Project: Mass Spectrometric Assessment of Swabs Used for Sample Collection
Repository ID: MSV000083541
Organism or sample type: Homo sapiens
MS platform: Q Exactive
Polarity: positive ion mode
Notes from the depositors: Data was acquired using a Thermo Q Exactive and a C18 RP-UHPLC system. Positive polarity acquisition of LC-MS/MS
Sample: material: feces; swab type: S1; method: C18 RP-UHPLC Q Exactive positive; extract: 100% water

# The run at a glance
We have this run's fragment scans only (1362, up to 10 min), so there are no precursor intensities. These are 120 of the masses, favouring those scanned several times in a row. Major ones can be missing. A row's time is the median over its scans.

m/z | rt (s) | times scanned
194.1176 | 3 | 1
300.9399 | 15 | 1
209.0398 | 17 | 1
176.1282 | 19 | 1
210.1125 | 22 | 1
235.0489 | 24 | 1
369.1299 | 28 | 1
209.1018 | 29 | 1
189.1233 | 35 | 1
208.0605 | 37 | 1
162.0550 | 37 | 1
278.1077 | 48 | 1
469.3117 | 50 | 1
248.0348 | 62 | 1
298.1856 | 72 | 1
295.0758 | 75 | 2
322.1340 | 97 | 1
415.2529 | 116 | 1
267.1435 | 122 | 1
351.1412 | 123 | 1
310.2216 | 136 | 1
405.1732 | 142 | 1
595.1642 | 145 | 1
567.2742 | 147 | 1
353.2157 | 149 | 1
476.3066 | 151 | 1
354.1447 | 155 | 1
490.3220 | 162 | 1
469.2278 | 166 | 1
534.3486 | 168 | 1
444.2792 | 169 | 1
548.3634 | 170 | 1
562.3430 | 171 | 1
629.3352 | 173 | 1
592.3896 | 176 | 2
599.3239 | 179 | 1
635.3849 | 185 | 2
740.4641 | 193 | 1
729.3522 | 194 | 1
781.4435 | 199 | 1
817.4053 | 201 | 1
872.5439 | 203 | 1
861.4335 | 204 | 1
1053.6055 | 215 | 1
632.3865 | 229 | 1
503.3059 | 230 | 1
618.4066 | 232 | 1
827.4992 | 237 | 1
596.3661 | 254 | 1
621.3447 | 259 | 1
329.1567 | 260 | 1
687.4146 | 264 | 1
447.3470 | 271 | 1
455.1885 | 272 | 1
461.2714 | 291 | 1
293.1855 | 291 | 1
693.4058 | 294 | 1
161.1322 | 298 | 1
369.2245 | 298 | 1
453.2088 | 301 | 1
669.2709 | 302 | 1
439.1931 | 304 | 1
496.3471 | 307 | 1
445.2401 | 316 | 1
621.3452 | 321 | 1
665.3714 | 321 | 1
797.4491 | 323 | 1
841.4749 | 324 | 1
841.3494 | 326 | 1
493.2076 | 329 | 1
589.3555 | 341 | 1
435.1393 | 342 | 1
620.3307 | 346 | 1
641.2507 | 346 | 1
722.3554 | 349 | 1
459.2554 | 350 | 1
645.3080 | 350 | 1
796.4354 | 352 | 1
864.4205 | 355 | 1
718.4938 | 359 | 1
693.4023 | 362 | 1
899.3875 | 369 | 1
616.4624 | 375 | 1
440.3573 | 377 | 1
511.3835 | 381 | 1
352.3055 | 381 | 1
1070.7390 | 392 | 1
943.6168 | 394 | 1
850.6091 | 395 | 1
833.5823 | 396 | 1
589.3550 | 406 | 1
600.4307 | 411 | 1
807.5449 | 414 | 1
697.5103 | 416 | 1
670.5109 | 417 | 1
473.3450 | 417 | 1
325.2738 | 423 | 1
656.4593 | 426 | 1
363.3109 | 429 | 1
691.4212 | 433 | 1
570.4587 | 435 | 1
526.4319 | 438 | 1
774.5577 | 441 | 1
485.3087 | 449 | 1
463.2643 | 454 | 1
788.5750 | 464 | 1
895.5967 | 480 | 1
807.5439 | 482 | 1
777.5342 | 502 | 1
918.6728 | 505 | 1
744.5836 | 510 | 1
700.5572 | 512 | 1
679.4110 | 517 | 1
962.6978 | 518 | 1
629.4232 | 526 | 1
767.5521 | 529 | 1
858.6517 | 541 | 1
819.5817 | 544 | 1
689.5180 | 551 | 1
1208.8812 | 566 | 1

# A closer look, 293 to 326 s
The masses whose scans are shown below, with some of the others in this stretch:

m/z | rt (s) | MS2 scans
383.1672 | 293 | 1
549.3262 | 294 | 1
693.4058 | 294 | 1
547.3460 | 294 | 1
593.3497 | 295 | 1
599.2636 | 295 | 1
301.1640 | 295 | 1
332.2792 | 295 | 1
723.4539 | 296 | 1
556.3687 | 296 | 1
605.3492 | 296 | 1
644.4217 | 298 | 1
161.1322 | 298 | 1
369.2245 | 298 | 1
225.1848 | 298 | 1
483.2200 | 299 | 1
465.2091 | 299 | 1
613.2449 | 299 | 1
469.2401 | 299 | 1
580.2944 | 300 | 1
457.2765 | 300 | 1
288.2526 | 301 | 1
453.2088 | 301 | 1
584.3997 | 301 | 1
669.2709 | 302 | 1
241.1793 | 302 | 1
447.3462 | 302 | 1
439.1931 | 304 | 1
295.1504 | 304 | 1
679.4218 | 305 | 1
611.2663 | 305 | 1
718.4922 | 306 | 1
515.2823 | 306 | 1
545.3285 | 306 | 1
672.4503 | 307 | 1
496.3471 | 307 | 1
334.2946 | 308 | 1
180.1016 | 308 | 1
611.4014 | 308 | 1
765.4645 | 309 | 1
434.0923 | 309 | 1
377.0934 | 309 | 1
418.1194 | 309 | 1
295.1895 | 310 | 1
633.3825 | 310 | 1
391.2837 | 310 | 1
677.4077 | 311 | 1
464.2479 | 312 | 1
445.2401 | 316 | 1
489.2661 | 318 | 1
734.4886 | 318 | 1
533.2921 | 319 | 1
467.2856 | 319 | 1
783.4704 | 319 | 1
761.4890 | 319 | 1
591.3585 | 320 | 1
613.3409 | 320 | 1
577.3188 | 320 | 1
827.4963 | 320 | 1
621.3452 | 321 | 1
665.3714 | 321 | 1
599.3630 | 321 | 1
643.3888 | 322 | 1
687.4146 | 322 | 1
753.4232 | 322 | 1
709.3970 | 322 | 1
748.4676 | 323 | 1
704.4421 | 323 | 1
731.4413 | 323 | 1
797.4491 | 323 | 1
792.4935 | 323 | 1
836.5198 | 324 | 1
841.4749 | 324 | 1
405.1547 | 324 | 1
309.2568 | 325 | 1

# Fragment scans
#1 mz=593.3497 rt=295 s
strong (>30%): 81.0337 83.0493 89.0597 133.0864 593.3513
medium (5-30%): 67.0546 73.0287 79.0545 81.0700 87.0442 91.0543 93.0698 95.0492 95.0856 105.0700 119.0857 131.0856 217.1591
Best ion formula, uncertain: C27H54NaO12+. Another ion of the same compound would help confirm this.
Fragment ions:
593.3513 precursor
217.1591 C15H21O+
131.0856 C10H11+
119.0857 C9H11+
105.0700 C8H9+
95.0856 C7H11+
95.0492 C6H7O+
93.0698 C7H9+
91.0543 C7H7+
89.0597 C4H9O2+
87.0442 C4H7O2+
83.0493 C5H7O+
81.0700 C6H9+
81.0337 C5H5O+
79.0545 C6H7+
73.0287 C3H5O2+
67.0546 C5H7+

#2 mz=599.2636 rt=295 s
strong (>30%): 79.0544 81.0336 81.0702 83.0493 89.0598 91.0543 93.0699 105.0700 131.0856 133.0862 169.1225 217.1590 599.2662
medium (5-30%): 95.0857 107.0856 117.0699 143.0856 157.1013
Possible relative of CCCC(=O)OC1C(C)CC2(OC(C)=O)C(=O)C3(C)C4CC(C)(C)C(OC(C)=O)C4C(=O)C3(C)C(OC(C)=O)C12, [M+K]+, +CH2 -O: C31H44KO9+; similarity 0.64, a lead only. Tentative formulas, best first: C36H39O8+, score 0.60; C24H43N2O15+, score 0.09. Top candidate: [M+H]+ of C36H38O8. If C36H39O8+: assigned ions: 217.1590 C15H21O+, 169.1225 C10H17O2+, 157.1013 C12H13+, 143.0856 C11H11+, 131.0856 C10H11+, 117.0699 C9H9+, 107.0856 C8H11+, 105.0700 C8H9+, 95.0857 C7H11+, 93.0699 C7H9+, 91.0543 C7H7+, 83.0493 C5H7O+, 81.0702 C6H9+, 81.0336 C5H5O+, 79.0544 C6H7+.

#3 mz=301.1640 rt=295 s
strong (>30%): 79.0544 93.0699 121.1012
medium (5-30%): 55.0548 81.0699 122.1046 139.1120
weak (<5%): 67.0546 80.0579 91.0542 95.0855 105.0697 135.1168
Likely formula C15H24O6 ([M+H]+, ion C15H25O6+).
Fragment ions:
139.1120 C9H15O+
121.1012 C9H13+
93.0699 C7H9+
81.0699 C6H9+
79.0544 C6H7+
55.0548 C4H7+

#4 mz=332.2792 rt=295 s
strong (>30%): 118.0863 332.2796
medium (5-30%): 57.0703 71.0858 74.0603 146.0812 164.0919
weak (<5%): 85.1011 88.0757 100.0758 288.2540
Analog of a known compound (CCCCCCCCCCCCC(=O)NC(C(=O)O)C(C)C); mass difference +18.0106, +H2O. 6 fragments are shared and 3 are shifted. Ion formula C18H38NO4+. The scaffold is a hypothesis.
Fragment ions:
332.2796 precursor
118.0863 C5H12NO2+
100.0758 C5H10NO+
85.1011 C6H13+
74.0603 C3H8NO+
71.0858 C5H11+
57.0703 C4H9+

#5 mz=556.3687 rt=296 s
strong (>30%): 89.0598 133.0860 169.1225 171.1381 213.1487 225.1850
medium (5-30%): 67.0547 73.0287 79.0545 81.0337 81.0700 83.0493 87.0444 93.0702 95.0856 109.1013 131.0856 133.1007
Likely formula C26H50O11 ([M+NH4]+, ion C26H54NO11+).
Possible structures for C26H50O11 [M+NH4]+ (probability):
0.10 C=CCCCCCC(=O)OCCOCCOCCOCCOCCOCCOCCOCCOCCO (in silico)
0.90 none of these
Fragment ions:
225.1850 C14H25O2+
213.1487 C12H21O3+
171.1381 C10H19O2+
169.1225 C10H17O2+
131.0856 C10H11+
109.1013 C8H13+
95.0856 C7H11+
93.0702 C7H9+
89.0598 C4H9O2+
87.0444 C4H7O2+
83.0493 C5H7O+
81.0700 C6H9+
81.0337 C5H5O+
79.0545 C6H7+
73.0287 C3H5O2+
67.0547 C5H7+

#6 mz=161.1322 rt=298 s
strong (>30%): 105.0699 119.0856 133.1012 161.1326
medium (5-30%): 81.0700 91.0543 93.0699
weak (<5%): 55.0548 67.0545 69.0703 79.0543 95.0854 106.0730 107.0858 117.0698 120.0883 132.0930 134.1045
Composition C12H17+; not identified further.
Fragment ions:
161.1326 precursor
119.0856 C9H11+
105.0699 C8H9+
95.0854 C7H11+
93.0699 C7H9+
91.0543 C7H7+
81.0700 C6H9+
79.0543 C6H7+
69.0703 C5H9+
67.0545 C5H7+
55.0548 C4H7+

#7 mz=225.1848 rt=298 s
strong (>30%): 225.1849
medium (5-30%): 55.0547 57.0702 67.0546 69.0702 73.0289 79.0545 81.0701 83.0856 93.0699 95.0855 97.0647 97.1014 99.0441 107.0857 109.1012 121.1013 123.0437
Composition C14H25O2+; not identified further.
Fragment ions:
225.1849 precursor
121.1013 C9H13+
109.1012 C8H13+
107.0857 C8H11+
99.0441 C5H7O2+
97.1014 C7H13+
97.0647 C6H9O+
95.0855 C7H11+
93.0699 C7H9+
83.0856 C6H11+
81.0701 C6H9+
79.0545 C6H7+
73.0289 C3H5O2+
69.0702 C5H9+
67.0546 C5H7+
57.0702 C4H9+
55.0547 C4H7+

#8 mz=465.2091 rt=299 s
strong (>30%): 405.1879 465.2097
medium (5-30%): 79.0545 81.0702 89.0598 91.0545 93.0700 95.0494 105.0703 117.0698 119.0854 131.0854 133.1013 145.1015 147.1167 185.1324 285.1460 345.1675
Likely formula C22H34O9 ([M+Na]+, ion C22H34NaO9+).
Fragment ions:
465.2097 precursor
405.1879 C20H30NaO7+
345.1675 C18H26NaO5+
285.1460 C16H22NaO3+
185.1324 C14H17+
147.1167 C11H15+
145.1015 C11H13+
131.0854 C10H11+
119.0854 C9H11+
117.0698 C9H9+
105.0703 C8H9+
95.0494 C6H7O+
93.0700 C7H9+
91.0545 C7H7+
89.0598 C4H9O2+
81.0702 C6H9+
79.0545 C6H7+

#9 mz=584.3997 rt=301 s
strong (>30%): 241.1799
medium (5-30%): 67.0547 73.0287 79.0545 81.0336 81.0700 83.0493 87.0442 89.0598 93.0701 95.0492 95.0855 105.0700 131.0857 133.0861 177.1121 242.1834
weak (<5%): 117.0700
Likely formula C28H54O11 ([M+NH4]+, ion C28H58NO11+).
Fragment ions:
241.1799 C14H25O3+
131.0857 C10H11+
117.0700 C9H9+
105.0700 C8H9+
95.0855 C7H11+
95.0492 C6H7O+
93.0701 C7H9+
89.0598 C4H9O2+
87.0442 C4H7O2+
83.0493 C5H7O+
81.0700 C6H9+
81.0336 C5H5O+
79.0545 C6H7+
73.0287 C3H5O2+
67.0547 C5H7+

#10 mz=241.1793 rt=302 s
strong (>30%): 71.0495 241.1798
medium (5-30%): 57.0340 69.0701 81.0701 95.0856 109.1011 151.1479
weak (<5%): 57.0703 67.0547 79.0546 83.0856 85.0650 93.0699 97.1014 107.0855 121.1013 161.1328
Composition C14H25O3+; not identified further.
Fragment ions:
241.1798 precursor
161.1328 C12H17+
151.1479 C11H19+
121.1013 C9H13+
109.1011 C8H13+
107.0855 C8H11+
97.1014 C7H13+
95.0856 C7H11+
93.0699 C7H9+
85.0650 C5H9O+
83.0856 C6H11+
81.0701 C6H9+
79.0546 C6H7+
71.0495 C4H7O+
69.0701 C5H9+
67.0547 C5H7+
57.0703 C4H9+
57.0340 C3H5O+

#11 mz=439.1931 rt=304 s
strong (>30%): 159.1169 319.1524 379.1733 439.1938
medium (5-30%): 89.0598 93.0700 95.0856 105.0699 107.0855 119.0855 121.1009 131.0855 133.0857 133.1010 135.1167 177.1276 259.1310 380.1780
Likely formula C20H32O9 ([M+Na]+, ion C20H32NaO9+). Likely class: Carboxylic acids and derivatives.
Fragment ions:
439.1938 precursor
379.1733 C18H28NaO7+
319.1524 C16H24NaO5+
259.1310 C14H20NaO3+
177.1276 C12H17O+
159.1169 C12H15+
135.1167 C10H15+
131.0855 C10H11+
121.1009 C9H13+
119.0855 C9H11+
107.0855 C8H11+
105.0699 C8H9+
95.0856 C7H11+
93.0700 C7H9+
89.0598 C4H9O2+

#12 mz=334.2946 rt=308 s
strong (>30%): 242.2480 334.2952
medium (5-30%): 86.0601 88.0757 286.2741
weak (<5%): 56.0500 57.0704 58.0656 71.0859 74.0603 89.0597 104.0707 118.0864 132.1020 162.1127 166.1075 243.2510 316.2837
Composition C18H40NO4+; not identified further. Likely class: Organonitrogen compounds.
Fragment ions:
334.2952 precursor
316.2837 C18H38NO3+
286.2741 C17H36NO2+
242.2480 C15H32NO+
166.1075 C6H16NO4+
162.1127 C7H16NO3+
132.1020 C6H14NO2+
104.0707 C4H10NO2+
88.0757 C4H10NO+
86.0601 C4H8NO+
74.0603 C3H8NO+
58.0656 C3H8N+
57.0704 C4H9+
56.0500 C3H6N+

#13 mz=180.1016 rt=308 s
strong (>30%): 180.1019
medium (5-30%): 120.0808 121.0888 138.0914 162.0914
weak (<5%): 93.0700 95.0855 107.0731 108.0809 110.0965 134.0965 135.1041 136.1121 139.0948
Composition C10H14NO2+; not identified further.
Fragment ions:
180.1019 precursor
162.0914 C10H12NO+
138.0914 C8H12NO+
136.1121 C9H14N+
134.0965 C9H12N+
121.0888 C8H11N+•
120.0808 C8H10N+
110.0965 C7H12N+
95.0855 C7H11+

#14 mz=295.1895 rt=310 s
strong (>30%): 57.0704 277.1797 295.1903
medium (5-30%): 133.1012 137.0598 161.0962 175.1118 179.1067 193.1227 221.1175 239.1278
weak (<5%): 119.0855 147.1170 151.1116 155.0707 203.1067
Composition C17H27O4+; not identified further.
Fragment ions:
295.1903 precursor
277.1797 C17H25O3+
239.1278 C13H19O4+
221.1175 C13H17O3+
193.1227 C12H17O2+
179.1067 C11H15O2+
175.1118 C12H15O+
161.0962 C11H13O+
137.0598 C8H9O2+
119.0855 C9H11+
57.0704 C4H9+

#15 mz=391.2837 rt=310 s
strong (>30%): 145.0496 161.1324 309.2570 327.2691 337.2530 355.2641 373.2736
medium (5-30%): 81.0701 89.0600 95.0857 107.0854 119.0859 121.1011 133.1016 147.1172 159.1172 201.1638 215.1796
Likely formula C24H38O4 ([M+H]+, ion C24H39O4+). Likely class: Steroids and steroid derivatives.
Possible structures for C24H38O4 [M+H]+ (probability):
0.20 12-Ketolithocholic acid, CC(CCC(=O)O)C1CCC2C3CCC4CC(O)CCC4(C)C3CC(=O)C12C
0.06 3beta-Hydroxy-11-oxo-5beta-cholan-24-oic Acid, CC(CCC(=O)O)C1CCC2C3CCC4CC(O)CCC4(C)C3C(=O)CC12C
0.06 3a,7k-chenodeoxy-cholic-acid, CC(CCC(=O)O)C1CCC2C3C(=O)CC4CC(O)CCC4(C)C3CCC12C
0.03 7beta-Hydroxy-12-oxo-5beta-cholan-24-oic Acid, CC(CCC(=O)O)C1CCC2C3C(O)CC4CCCCC4(C)C3CC(=O)C12C
0.65 none of these
Fragment ions:
373.2736 C24H37O3+
355.2641 C24H35O2+
337.2530 C24H33O+
327.2691 C23H35O+
309.2570 C23H33+
215.1796 C16H23+
201.1638 C15H21+
161.1324 C12H17+
159.1172 C12H15+
147.1172 C11H15+
145.0496 C6H9O4+
121.1011 C9H13+
119.0859 C9H11+
107.0854 C8H11+
95.0857 C7H11+
81.0701 C6H9+

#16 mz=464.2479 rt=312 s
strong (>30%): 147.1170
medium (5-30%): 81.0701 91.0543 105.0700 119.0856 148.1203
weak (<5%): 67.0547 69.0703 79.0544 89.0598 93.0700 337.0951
Likely formula C21H34O10 ([M+NH4]+, ion C21H38NO10+). Likely class: Carboxylic acids and derivatives.
Fragment ions:
147.1170 C11H15+
119.0856 C9H11+
105.0700 C8H9+
91.0543 C7H7+
81.0701 C6H9+
67.0547 C5H7+

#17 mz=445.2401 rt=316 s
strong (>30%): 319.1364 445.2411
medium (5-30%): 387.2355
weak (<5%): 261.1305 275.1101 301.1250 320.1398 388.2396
Likely formula C20H38O9 ([M+Na]+, ion C20H38NaO9+). Likely class: Carboxylic acids and derivatives.
Possible structures for C20H38O9 [M+Na]+ (probability):
0.45 CCCCCCCC(=O)OCCOCCOCCOCCOCCOCC(=O)O
0.26 CCCCC(CC)C(=O)OCCOCCOCCOCCOCCOCC(=O)O
0.29 none of these
Fragment ions:
445.2411 precursor
387.2355 C18H36NaO7+
319.1364 C12H24NaO8+
275.1101 C10H20NaO7+
261.1305 C10H22NaO6+

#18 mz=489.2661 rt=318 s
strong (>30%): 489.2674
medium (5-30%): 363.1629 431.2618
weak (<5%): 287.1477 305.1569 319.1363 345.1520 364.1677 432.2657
Likely formula C22H42O10 ([M+Na]+, ion C22H42NaO10+). Likely class: Carboxylic acids and derivatives.
Possible structures for C22H42O10 [M+Na]+ (probability):
0.43 CCCCCCCC(=O)OCCOCCOCCOCCOCCOCCOCC(=O)O
0.28 CCCCC(CC)C(=O)OCCOCCOCCOCCOCCOCCOCC(=O)O
0.29 none of these
Fragment ions:
489.2674 precursor
431.2618 C20H40NaO8+
363.1629 C14H28NaO9+
345.1520 C14H26NaO8+
319.1363 C12H24NaO8+
305.1569 C12H26NaO7+

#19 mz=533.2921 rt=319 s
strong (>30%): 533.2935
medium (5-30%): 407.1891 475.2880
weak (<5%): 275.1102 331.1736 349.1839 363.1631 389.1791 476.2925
Likely formula C24H46O11 ([M+Na]+, ion C24H46NaO11+).
Possible structures for C24H46O11 [M+Na]+ (probability):
0.42 CCCCCCCC(=O)OCCOCCOCCOCCOCCOCCOCCOCC(=O)O
0.28 CCCCC(CC)C(=O)OCCOCCOCCOCCOCCOCCOCCOCC(=O)O
0.30 none of these
Fragment ions:
533.2935 precursor
475.2880 C22H44NaO9+
407.1891 C16H32NaO10+
389.1791 C16H30NaO9+
363.1631 C14H28NaO9+
349.1839 C14H30NaO8+
275.1102 C10H20NaO7+

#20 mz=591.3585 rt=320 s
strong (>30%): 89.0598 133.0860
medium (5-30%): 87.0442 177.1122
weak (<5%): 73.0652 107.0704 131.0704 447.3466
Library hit: HO-PEG13-OH; C26H54O14; [M+H]+; OCCOCCOCCOCCOCCOCCOCCOCCOCCOCCOCCOCCOCCO.
Fragment ions:
131.0704 C6H11O3+
89.0598 C4H9O2+
87.0442 C4H7O2+

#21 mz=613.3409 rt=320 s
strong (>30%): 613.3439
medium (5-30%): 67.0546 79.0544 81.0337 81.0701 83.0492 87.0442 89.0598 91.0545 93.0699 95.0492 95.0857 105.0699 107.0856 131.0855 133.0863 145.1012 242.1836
Elutes with scan 20, and together they fit one molecule, C26H54O14, as [M+H]+ there and [M+Na]+ here. C26H54O14, seen as [M+Na]+; assigned to HO-PEG13-OH, OCCOCCOCCOCCOCCOCCOCCOCCOCCOCCOCCOCCOCCO. Likely class: Organooxygen compounds. Another ion of the same compound would help confirm this.
Fragment ions:
613.3439 precursor
145.1012 C11H13+
131.0855 C10H11+
107.0856 C8H11+
105.0699 C8H9+
95.0857 C7H11+
95.0492 C6H7O+
93.0699 C7H9+
91.0545 C7H7+
89.0598 C4H9O2+
87.0442 C4H7O2+
83.0492 C5H7O+
81.0701 C6H9+
81.0337 C5H5O+
79.0544 C6H7+
67.0546 C5H7+

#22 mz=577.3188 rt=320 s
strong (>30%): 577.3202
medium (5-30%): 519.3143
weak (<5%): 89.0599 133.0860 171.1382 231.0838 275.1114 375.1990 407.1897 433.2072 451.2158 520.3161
Likely formula C26H50O12 ([M+Na]+, ion C26H50NaO12+). Likely class: Carboxylic acids and derivatives.
Possible structures for C26H50O12 [M+Na]+ (probability):
0.34 CCCCCCCC(=O)OCCOCCOCCOCCOCCOCCOCCOCCOCC(=O)O
0.28 CCCCC(CC)C(=O)OCCOCCOCCOCCOCCOCCOCCOCCOCC(=O)O
0.38 none of these
Fragment ions:
577.3202 precursor
519.3143 C24H48NaO10+
407.1897 C16H32NaO10+
275.1114 C10H20NaO7+
171.1382 C10H19O2+
89.0599 C4H9O2+

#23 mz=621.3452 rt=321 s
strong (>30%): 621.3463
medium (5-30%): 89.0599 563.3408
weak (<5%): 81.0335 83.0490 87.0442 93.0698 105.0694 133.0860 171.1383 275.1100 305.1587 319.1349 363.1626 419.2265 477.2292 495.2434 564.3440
Likely formula C28H54O13 ([M+Na]+, ion C28H54NaO13+).
Possible structures for C28H54O13 [M+Na]+ (probability):
0.28 CCCCCCCC(=O)OCCOCCOCCOCCOCCOCCOCCOCCOCCOCC(=O)O
0.18 CCCCC(CC)C(=O)OCCOCCOCCOCCOCCOCCOCCOCCOCCOCC(=O)O
0.54 none of these
Fragment ions:
621.3463 precursor
477.2292 C20H38NaO11+
363.1626 C14H28NaO9+
305.1587 C14H25O7+
275.1100 C10H20NaO7+
171.1383 C10H19O2+
105.0694 C8H9+
93.0698 C7H9+
89.0599 C4H9O2+
87.0442 C4H7O2+
83.0490 C5H7O+
81.0335 C5H5O+

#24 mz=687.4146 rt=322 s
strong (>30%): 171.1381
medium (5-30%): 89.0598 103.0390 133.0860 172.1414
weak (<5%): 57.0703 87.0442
Composition C32H63O15+; not identified further. Likely class: Carboxylic acids and derivatives.
Fragment ions:
171.1381 C10H19O2+
103.0390 C4H7O3+
89.0598 C4H9O2+
87.0442 C4H7O2+
57.0703 C4H9+

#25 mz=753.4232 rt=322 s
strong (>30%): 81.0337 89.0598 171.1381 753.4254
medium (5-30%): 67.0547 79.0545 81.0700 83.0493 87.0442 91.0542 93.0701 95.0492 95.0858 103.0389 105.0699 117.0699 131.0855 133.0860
Likely formula C34H66O16 ([M+Na]+, ion C34H66NaO16+). Likely class: Carboxylic acids and derivatives. Another ion of the same compound would help confirm this.
Fragment ions:
753.4254 precursor
171.1381 C10H19O2+
131.0855 C10H11+
117.0699 C9H9+
105.0699 C8H9+
103.0389 C4H7O3+
95.0858 C7H11+
95.0492 C6H7O+
93.0701 C7H9+
91.0542 C7H7+
89.0598 C4H9O2+
87.0442 C4H7O2+
83.0493 C5H7O+
81.0700 C6H9+
81.0337 C5H5O+
79.0545 C6H7+
67.0547 C5H7+

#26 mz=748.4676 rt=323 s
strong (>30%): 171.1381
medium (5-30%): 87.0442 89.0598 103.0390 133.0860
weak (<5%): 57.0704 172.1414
Comes out with scan 25, and together they fit one molecule, C34H66O16, as [M+Na]+ there and [M+NH4]+ here. The ion is then C34H70NO16+.
Possible structures for C34H66O16 [M+NH4]+ (probability):
0.46 CCCCCCCC(=O)OCCOCCOCCOCCOCCOCCOCCOCCOCCOCCOCCOCCOCC(=O)O
0.54 none of these
Fragment ions:
171.1381 C10H19O2+
103.0390 C4H7O3+
89.0598 C4H9O2+
87.0442 C4H7O2+

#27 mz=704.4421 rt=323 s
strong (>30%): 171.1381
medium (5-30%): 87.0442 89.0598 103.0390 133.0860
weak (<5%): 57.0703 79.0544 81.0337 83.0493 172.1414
Tentatively CCCCCCCC(=O)OCCOCCOCCOCCOCCOCCOCCOCCOCCOCCOCCOCC(=O)O (C32H62O15, [M+NH4]+). Likely class: Carboxylic acids and derivatives.
Possible structures for C32H62O15 [M+NH4]+ (probability):
0.54 CCCCCCCC(=O)OCCOCCOCCOCCOCCOCCOCCOCCOCCOCCOCCOCC(=O)O
0.03 CCCCCCCC(=O)OCCOC(=O)COCCOCCOCCOCCOCCOCCOCCOCCOCCOCCO (in silico)
0.43 none of these
Fragment ions:
171.1381 C10H19O2+
103.0390 C4H7O3+
89.0598 C4H9O2+
87.0442 C4H7O2+

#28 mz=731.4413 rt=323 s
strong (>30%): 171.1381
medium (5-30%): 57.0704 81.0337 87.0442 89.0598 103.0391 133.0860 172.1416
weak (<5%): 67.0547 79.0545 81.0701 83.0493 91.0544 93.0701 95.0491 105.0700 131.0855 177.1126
Elutes with scan 25, and the two masses fit one molecule, C34H66O16, as [M+Na]+ there and [M+H]+ here. That would make the ion C34H67O16+.
Fragment ions:
171.1381 C10H19O2+
103.0391 C4H7O3+
89.0598 C4H9O2+
87.0442 C4H7O2+
81.0337 C5H5O+
79.0545 C6H7+
57.0704 C4H9+

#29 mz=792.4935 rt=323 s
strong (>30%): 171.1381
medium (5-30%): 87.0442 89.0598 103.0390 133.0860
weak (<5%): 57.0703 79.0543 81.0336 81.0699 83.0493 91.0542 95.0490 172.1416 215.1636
Likely formula C36H70O17 ([M+NH4]+, ion C36H74NO17+). Likely class: Carboxylic acids and derivatives.
Fragment ions:
171.1381 C10H19O2+
103.0390 C4H7O3+
89.0598 C4H9O2+
87.0442 C4H7O2+
81.0336 C5H5O+

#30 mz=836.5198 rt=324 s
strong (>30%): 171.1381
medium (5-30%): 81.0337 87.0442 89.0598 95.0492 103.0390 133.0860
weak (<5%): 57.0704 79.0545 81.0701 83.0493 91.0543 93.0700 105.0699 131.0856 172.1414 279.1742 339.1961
Likely formula C38H74O18 ([M+NH4]+, ion C38H78NO18+). Likely class: Carboxylic acids and derivatives.
Possible structures for C38H74O18 [M+NH4]+ (probability):
0.09 CCCCCCCC(=O)OCCOCCOCCOCCOCCOCCOCCOCCOCCOCCOCCOCCOCCOCCOCC(=O)O (in silico)
0.04 CC(C)(C)OC(=O)COCCOCCOCCOCCOCCOCCOCCOCCOCCOCCOCCOCCOCCOCC(=O)OC(C)(C)C
0.03 CCCCC(CC)C(=O)OCCOCCOCCOCCOCCOCCOCCOCCOCCOCCOCCOCCOCCOCCOCC(=O)O (in silico)
0.84 none of these
Fragment ions:
171.1381 C10H19O2+
103.0390 C4H7O3+
95.0492 C6H7O+
89.0598 C4H9O2+
87.0442 C4H7O2+
81.0337 C5H5O+

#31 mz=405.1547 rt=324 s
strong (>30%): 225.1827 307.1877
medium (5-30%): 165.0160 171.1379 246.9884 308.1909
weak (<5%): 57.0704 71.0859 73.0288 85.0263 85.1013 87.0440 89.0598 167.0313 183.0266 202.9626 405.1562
Likely formula C16H30O8S ([M+Na]+, ion C16H30NaO8S+). Likely class: Fatty Acyls.
Possible structures for C16H30O8S [M+Na]+ (probability):
0.24 4-(2-decoxyethoxy)-4-oxo-3-sulfobutanoic acid, CCCCCCCCCCOCCOC(=O)C(CC(=O)O)S(=O)(=O)O
0.13 CCCCCCCCCCOCCOC(=O)CC(C(=O)O)S(=O)(=O)O (in silico)
0.63 none of these
Fragment ions:
405.1562 precursor
307.1877 C16H28NaO4+
246.9884 C6H8NaO7S+
225.1827 C12H26NaO2+
202.9626 C4H4NaO6S+
171.1379 C10H19O2+
57.0704 C4H9+

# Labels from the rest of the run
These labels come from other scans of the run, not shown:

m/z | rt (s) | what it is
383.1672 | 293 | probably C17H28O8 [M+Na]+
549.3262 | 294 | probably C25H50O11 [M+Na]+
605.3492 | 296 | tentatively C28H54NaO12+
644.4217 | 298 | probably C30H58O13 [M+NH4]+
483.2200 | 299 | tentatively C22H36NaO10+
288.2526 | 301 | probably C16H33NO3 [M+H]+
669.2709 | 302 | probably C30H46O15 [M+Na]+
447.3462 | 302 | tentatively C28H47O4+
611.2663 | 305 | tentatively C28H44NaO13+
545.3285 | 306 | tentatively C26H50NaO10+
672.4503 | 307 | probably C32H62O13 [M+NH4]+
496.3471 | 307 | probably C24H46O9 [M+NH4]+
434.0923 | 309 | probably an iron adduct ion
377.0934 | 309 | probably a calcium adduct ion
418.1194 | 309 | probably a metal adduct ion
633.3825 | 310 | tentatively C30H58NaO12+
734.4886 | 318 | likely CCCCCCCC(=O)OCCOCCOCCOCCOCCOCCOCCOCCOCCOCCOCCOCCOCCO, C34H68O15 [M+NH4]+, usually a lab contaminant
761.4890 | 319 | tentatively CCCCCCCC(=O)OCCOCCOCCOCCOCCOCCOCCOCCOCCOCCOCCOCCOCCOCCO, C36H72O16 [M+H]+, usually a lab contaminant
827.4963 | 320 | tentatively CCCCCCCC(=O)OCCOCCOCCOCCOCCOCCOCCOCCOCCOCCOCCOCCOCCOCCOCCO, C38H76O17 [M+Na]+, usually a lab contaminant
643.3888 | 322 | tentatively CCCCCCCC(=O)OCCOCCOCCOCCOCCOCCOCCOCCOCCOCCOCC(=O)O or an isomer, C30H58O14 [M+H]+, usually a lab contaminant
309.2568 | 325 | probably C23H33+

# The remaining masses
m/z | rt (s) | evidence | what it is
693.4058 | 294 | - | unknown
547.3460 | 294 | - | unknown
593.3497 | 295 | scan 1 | tentatively C27H54NaO12+
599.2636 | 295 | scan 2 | unknown
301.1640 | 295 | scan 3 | probably C15H24O6 [M+H]+
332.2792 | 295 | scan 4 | C18H38NO4+
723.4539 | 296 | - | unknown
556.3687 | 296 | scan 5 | probably C26H50O11 [M+NH4]+
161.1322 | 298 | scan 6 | C12H17+
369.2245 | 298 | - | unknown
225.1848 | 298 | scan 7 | C14H25O2+
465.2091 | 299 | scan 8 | probably C22H34O9 [M+Na]+
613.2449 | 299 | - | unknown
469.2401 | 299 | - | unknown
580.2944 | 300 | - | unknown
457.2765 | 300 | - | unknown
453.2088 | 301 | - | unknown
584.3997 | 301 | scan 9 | probably C28H54O11 [M+NH4]+
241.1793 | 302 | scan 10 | C14H25O3+
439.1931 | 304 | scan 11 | probably C20H32O9 [M+Na]+
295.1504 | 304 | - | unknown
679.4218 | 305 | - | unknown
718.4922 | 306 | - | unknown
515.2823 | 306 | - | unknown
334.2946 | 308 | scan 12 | C18H40NO4+
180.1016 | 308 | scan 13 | C10H14NO2+
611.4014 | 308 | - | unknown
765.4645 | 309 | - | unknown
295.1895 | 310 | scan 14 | C17H27O4+
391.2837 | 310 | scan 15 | probably C24H38O4 [M+H]+
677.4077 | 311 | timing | probably [M+Na]+ of the molecule that gives 672.4503 (C32H62O13)
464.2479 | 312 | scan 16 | probably C21H34O10 [M+NH4]+
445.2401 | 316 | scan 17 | probably C20H38O9 [M+Na]+, in a PEG-type series, so probably a contaminant
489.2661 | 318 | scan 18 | probably C22H42O10 [M+Na]+, in a PEG-type series, so probably a contaminant
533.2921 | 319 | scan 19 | probably C24H46O11 [M+Na]+, in a PEG-type series, so probably a contaminant
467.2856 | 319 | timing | probably [M+H]+ of the molecule that gives 489.2661 (C22H42O10), in a PEG-type series, so probably a contaminant
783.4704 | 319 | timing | probably [M+Na]+ of the molecule that gives 761.4890 (C36H72O16), usually a lab contaminant
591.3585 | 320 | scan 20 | putatively HO-PEG13-OH, C26H54O14 [M+H]+, usually a lab contaminant
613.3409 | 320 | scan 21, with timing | probably [M+Na]+ of the molecule that gives 591.3585 (putatively HO-PEG13-OH), usually a lab contaminant
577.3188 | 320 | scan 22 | probably C26H50O12 [M+Na]+, in a PEG-type series, so probably a contaminant
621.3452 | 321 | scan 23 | probably C28H54O13 [M+Na]+, in a PEG-type series, so probably a contaminant
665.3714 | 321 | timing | probably [M+Na]+ of the molecule that gives 643.3888 (C30H58O14), usually a lab contaminant
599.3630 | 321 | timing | probably [M+H]+ of the molecule that gives 621.3452 (C28H54O13), in a PEG-type series, so probably a contaminant
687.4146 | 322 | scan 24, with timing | probably [M+H]+ of the molecule that gives 704.4421 (C32H62O15), usually a lab contaminant
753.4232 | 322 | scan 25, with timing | probably [M+Na]+ of the molecule that gives 748.4676 (C34H66O16)
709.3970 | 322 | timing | probably [M+Na]+ of the molecule that gives 704.4421 (C32H62O15), usually a lab contaminant
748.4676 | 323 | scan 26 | probably C34H66O16 [M+NH4]+
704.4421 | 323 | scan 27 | tentatively CCCCCCCC(=O)OCCOCCOCCOCCOCCOCCOCCOCCOCCOCCOCCOCC(=O)O, C32H62O15 [M+NH4]+, usually a lab contaminant
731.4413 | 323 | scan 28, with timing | probably [M+H]+ of the molecule that gives 748.4676 (C34H66O16)
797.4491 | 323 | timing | probably [M+Na]+ of the molecule that gives 792.4935 (C36H70O17)
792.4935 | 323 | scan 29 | probably C36H70O17 [M+NH4]+
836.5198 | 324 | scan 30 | probably C38H74O18 [M+NH4]+
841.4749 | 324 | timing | probably [M+Na]+ of the molecule that gives 836.5198 (C38H74O18)
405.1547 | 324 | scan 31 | probably C16H30O8S [M+Na]+

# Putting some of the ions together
- At 307 s, 2 masses probably come from one molecule, C32H62O13: 672.4503 [M+NH4]+ and 677.4077 [M+Na]+.
- At 318 s, 2 masses probably come from one molecule, C22H42O10, in a PEG-type series, so probably a contaminant: 489.2661 [M+Na]+ and 467.2856 [M+H]+.
- At 319 s, 2 masses probably come from one molecule, tentatively CCCCCCCC(=O)OCCOCCOCCOCCOCCOCCOCCOCCOCCOCCOCCOCCOCCOCCO (C36H72O16), usually a lab contaminant: 761.4890 [M+H]+ and 783.4704 [M+Na]+.
- At 320 s, 2 masses probably come from one molecule, putatively HO-PEG13-OH (C26H54O14), usually a lab contaminant: 591.3585 [M+H]+ and 613.3409 [M+Na]+.
- At 321 s, 2 masses probably come from one molecule, C28H54O13, in a PEG-type series, so probably a contaminant: 621.3452 [M+Na]+ and 599.3630 [M+H]+.
- At 322 s, 2 masses probably come from one molecule, tentatively CCCCCCCC(=O)OCCOCCOCCOCCOCCOCCOCCOCCOCCOCCOCC(=O)O or an isomer (C30H58O14), usually a lab contaminant: 643.3888 [M+H]+ and 665.3714 [M+Na]+.
- At 323 s, 3 masses probably come from one molecule, C34H66O16: 748.4676 [M+NH4]+, 731.4413 [M+H]+ and 753.4232 [M+Na]+.
- At 323 s, 3 masses probably come from one molecule, tentatively CCCCCCCC(=O)OCCOCCOCCOCCOCCOCCOCCOCCOCCOCCOCCOCC(=O)O (C32H62O15), usually a lab contaminant: 704.4421 [M+NH4]+, 687.4146 [M+H]+ and 709.3970 [M+Na]+.
- At 323 s, 2 masses probably come from one molecule, C36H70O17: 792.4935 [M+NH4]+ and 797.4491 [M+Na]+.
- At 324 s, 2 masses probably come from one molecule, C38H74O18: 836.5198 [M+NH4]+ and 841.4749 [M+Na]+.